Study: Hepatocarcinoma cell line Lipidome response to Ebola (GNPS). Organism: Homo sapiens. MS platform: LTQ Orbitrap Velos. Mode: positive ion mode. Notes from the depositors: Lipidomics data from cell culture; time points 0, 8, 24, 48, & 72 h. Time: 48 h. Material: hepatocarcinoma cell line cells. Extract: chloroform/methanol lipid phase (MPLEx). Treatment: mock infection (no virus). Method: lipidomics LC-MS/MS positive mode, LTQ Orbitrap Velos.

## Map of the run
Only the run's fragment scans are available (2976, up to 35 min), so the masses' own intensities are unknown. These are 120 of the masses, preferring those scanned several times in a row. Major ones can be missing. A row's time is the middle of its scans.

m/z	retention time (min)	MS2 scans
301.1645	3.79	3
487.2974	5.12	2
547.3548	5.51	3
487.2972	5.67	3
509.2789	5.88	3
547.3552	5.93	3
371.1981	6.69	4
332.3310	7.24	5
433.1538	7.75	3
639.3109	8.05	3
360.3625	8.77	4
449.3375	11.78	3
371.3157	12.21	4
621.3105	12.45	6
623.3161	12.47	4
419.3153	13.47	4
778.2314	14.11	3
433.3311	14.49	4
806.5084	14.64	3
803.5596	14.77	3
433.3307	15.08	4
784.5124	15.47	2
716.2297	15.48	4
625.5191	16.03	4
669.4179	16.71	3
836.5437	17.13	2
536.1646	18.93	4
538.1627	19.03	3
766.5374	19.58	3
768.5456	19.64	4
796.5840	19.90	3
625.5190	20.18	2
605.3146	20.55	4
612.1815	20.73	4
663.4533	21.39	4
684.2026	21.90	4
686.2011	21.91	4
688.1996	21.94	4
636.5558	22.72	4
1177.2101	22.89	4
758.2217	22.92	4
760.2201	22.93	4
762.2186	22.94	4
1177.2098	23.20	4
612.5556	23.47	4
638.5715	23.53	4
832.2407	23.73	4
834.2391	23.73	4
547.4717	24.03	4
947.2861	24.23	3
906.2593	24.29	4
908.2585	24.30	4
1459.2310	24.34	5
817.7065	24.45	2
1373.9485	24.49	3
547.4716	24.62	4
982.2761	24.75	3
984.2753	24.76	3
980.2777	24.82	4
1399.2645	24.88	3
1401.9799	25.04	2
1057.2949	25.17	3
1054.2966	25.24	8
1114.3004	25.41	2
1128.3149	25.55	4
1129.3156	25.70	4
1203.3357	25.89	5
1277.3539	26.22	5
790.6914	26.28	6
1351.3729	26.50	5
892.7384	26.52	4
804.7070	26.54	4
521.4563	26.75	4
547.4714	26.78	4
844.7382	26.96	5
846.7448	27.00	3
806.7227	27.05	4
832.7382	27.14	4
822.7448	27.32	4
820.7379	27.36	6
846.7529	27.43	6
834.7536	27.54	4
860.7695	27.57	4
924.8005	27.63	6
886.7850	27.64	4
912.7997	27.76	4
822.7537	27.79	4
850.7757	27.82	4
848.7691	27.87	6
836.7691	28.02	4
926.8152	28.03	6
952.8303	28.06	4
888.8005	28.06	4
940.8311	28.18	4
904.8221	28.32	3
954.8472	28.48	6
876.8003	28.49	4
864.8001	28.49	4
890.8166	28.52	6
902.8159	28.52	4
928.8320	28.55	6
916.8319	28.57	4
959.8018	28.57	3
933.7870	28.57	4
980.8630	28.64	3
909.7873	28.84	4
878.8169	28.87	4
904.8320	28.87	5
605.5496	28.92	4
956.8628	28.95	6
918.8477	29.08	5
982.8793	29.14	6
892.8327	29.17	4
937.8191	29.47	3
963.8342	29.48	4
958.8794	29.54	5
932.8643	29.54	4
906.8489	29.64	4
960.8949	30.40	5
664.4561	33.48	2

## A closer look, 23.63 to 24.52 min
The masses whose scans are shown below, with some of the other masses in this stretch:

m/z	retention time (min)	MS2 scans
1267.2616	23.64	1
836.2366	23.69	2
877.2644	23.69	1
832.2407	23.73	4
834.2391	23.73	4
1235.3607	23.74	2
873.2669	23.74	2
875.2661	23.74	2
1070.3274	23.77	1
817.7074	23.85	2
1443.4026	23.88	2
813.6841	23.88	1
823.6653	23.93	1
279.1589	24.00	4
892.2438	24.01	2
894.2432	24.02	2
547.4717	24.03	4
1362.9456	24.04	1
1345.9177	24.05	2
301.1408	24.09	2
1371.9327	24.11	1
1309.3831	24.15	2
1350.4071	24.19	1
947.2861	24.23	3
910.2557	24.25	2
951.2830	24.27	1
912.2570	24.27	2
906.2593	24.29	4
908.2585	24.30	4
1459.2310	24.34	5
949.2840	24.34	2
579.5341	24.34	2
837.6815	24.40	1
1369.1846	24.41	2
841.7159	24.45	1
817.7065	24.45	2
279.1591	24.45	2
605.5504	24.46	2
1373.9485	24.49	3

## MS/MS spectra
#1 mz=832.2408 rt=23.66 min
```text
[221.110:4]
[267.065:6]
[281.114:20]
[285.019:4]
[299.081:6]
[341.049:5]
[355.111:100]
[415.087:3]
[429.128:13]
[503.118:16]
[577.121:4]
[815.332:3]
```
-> Reads as siloxane background ion. A better scan would help confirm this. Confidence 0.93.

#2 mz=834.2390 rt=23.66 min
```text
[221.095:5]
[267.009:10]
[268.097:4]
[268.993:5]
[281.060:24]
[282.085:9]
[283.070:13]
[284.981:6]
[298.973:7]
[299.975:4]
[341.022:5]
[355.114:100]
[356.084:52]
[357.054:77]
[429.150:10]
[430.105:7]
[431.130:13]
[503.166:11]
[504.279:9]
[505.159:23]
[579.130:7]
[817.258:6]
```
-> Reads as siloxane background ion. A better scan would help confirm this. Confidence 0.93.

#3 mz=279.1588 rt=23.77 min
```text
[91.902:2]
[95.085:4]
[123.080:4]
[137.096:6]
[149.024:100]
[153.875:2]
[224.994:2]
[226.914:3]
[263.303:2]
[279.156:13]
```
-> [M+H]+ of C16H22O4; a weak lead is Dibutyl phthalate, CCCCOC(=O)c1ccccc1C(=O)OCCCC or something close to it. Confidence 0.51. Likely class: Benzene and substituted derivatives.
Assigned peaks:
- 137.096 C9H13O+ (C7H10O3 lost)
- 149.024 C8H5O3+ (C8H18O lost)

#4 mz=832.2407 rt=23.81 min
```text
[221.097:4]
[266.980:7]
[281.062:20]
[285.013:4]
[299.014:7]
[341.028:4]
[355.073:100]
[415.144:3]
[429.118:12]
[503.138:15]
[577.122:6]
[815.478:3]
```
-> Reads as siloxane background ion. A better scan would help confirm this. Confidence 0.93.

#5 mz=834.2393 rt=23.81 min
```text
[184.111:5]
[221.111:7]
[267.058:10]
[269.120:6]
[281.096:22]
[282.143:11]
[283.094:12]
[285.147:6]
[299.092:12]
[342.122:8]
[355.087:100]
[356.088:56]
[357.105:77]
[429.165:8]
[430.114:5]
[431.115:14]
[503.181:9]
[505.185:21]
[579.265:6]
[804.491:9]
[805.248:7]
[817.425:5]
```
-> Reads as siloxane background ion. A better scan would help confirm this. Confidence 0.93.

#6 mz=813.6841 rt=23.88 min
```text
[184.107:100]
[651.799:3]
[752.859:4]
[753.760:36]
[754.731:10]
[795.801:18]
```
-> Best ion formula, uncertain: C47H94N2O6P+. Some main peaks are unassigned, so the spectrum may be mixed.

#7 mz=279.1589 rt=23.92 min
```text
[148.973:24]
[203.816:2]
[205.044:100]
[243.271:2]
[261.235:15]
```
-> Composition C16H23O4+; not identified further. A better scan would help confirm this. Some main peaks are unassigned, so the spectrum may be mixed.

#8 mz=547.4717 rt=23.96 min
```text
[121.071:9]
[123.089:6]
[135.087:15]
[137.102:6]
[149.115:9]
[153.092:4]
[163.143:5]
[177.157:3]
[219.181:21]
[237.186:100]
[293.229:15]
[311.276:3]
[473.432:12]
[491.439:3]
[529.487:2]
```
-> Best ion formula, uncertain: C35H63O4+. Confidence 0.83.
Assigned peaks:
- 237.186 C15H25O2+

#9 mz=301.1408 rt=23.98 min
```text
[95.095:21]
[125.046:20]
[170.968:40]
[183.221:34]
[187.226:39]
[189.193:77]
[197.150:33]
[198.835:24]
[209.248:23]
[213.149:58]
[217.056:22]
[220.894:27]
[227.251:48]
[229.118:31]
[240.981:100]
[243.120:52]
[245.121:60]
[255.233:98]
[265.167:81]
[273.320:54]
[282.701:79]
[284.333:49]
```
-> Best ion formula, uncertain: C16H22NaO4+. Some main peaks are unassigned, so the spectrum may be mixed.

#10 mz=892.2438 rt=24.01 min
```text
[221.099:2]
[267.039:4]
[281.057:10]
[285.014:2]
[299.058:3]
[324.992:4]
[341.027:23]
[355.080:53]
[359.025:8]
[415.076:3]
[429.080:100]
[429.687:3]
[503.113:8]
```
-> Reads as siloxane background ion. A better scan would help confirm this. Confidence 0.93.

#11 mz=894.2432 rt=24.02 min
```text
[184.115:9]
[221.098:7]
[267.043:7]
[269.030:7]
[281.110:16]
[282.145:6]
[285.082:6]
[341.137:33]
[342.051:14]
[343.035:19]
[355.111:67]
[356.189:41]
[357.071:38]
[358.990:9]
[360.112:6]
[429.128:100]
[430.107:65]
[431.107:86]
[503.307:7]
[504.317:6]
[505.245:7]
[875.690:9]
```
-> Reads as siloxane background ion. A better scan would help confirm this. Confidence 0.93.

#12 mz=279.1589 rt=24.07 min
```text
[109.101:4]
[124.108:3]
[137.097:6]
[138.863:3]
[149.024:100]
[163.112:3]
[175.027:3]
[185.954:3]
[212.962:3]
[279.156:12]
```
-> [M+H]+ of C16H22O4; a weak lead is Dibutyl phthalate, CCCCOC(=O)c1ccccc1C(=O)OCCCC or something close to it. Confidence 0.51. Likely class: Benzene and substituted derivatives.
Assigned peaks:
- 137.097 C9H13O+ (C7H10O3 lost)
- 149.024 C8H5O3+ (C8H18O lost)
- 279.156 precursor

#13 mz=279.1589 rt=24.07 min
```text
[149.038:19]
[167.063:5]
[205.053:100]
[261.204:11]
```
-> Composition C16H23O4+; not identified further. A better scan would help confirm this. Some main peaks are unassigned, so the spectrum may be mixed.

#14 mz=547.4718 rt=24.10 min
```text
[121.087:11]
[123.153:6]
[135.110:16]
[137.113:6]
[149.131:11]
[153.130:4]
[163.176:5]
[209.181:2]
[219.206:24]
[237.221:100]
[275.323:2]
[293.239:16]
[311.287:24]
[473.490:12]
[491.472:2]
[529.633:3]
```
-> Best ion formula, uncertain: C35H63O4+. Confidence 0.86.
Assigned peaks:
- 121.087 C5H13O3+
- 237.221 C16H29O+

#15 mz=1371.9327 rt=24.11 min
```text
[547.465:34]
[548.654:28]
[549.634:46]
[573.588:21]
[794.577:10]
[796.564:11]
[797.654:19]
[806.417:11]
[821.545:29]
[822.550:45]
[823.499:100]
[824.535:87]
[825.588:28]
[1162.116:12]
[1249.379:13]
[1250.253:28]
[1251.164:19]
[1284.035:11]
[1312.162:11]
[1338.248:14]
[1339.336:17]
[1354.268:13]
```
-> Best ion formula, uncertain: C75H137O17P2+. Another ion of the same compound would help confirm this. Some main peaks are unassigned, so the spectrum may be mixed.

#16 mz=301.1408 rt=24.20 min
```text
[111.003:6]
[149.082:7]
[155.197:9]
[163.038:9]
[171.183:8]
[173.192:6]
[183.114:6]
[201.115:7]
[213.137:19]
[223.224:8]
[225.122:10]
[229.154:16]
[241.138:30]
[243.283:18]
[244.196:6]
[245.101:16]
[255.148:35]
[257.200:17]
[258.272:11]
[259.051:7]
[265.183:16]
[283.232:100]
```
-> Composition C16H22NaO4+; not identified further. Another ion of the same compound would help confirm this. Some main peaks are unassigned, so the spectrum may be mixed.

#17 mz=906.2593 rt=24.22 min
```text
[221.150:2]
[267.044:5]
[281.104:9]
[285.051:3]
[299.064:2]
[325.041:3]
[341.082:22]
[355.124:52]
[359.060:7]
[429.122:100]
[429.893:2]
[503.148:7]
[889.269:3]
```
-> Reads as siloxane background ion. A better scan would help confirm this. Confidence 0.93.

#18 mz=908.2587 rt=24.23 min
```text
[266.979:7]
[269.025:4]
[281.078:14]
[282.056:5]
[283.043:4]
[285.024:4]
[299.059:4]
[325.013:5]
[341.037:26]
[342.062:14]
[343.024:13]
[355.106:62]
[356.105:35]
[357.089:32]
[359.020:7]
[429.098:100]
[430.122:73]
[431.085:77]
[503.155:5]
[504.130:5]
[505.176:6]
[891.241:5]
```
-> Reads as siloxane background ion. A better scan would help confirm this. Confidence 0.93.

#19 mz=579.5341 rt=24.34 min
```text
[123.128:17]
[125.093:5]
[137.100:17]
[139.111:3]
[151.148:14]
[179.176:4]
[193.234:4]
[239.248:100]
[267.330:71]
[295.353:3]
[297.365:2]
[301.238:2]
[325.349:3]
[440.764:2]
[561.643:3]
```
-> Composition C37H71O4+; not identified further. A better scan would help confirm this.

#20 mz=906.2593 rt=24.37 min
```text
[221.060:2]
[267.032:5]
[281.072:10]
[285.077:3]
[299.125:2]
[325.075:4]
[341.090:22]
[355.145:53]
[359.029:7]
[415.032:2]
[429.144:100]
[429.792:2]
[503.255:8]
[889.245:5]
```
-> Reads as siloxane background ion. A better scan would help confirm this. Confidence 0.93.

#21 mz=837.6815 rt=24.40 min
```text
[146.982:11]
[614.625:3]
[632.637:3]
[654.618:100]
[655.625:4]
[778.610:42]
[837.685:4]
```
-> Likely the lipid SM 42:1;O2 (C47H95N2O6P, [M+Na]+). Confidence 0.83.
Assigned peaks:
- 146.982 C2H5NaO4P+
- 778.610 C44H86NNaO6P+ (C3H9N lost)
- 837.685 precursor

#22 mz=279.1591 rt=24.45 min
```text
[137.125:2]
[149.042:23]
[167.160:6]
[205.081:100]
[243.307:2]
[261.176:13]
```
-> Composition C16H23O4+; not identified further. A better scan would help confirm this. Some main peaks are unassigned, so the spectrum may be mixed.

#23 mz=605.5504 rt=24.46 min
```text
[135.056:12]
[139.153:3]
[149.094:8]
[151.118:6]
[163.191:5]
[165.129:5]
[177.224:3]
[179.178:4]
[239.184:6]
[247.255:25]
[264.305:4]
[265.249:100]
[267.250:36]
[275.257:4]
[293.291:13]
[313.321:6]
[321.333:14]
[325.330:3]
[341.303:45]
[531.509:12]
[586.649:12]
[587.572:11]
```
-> Best ion formula, uncertain: C39H73O4+.

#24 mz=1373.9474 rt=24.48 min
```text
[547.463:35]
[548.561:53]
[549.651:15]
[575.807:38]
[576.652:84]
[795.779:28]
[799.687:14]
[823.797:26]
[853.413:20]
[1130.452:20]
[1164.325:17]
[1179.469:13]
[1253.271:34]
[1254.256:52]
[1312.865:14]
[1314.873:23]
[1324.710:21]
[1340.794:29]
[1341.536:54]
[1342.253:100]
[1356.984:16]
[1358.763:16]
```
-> Best ion formula, uncertain: C75H139O17P2+. Another ion of the same compound would help confirm this. Some main peaks are unassigned, so the spectrum may be mixed.

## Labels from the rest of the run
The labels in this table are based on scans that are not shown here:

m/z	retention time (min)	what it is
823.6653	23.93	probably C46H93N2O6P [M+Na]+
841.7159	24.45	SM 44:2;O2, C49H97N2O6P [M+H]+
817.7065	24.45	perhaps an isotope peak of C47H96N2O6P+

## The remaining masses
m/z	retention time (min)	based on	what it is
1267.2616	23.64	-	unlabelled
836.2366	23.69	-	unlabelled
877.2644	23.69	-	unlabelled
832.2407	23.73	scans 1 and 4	probably a siloxane background ion
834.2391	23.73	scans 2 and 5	probably a siloxane background ion
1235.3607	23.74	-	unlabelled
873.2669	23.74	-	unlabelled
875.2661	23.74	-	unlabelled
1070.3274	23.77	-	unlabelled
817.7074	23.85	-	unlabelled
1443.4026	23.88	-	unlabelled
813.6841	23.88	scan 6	tentatively C47H94N2O6P+ (the spectrum may be mixed)
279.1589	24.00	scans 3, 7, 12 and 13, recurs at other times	tentatively Dibutyl phthalate or an isomer, C16H22O4 [M+H]+, usually a lab contaminant (perhaps background, or a peak's tail)
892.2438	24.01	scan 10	probably a siloxane background ion
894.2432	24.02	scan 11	probably a siloxane background ion
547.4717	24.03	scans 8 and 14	tentatively C35H63O4+
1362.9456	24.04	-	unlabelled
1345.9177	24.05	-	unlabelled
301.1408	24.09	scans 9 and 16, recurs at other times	tentatively C16H22NaO4+ (the spectrum may be mixed) (perhaps background, or a peak's tail)
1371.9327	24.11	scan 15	tentatively C75H137O17P2+ (the spectrum may be mixed)
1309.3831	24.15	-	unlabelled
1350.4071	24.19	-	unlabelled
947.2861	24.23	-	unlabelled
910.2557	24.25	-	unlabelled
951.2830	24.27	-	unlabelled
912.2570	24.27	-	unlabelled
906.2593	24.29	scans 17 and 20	probably a siloxane background ion
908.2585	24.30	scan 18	probably a siloxane background ion
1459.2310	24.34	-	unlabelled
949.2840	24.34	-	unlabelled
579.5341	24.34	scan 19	probably C37H71O4+
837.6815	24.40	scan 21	likely SM 42:1;O2, C47H95N2O6P [M+Na]+
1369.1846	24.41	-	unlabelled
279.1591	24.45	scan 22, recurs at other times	probably C16H23O4+ (the spectrum may be mixed) (perhaps background, or a peak's tail)
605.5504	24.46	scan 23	tentatively C39H73O4+
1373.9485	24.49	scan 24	tentatively C75H139O17P2+ (the spectrum may be mixed)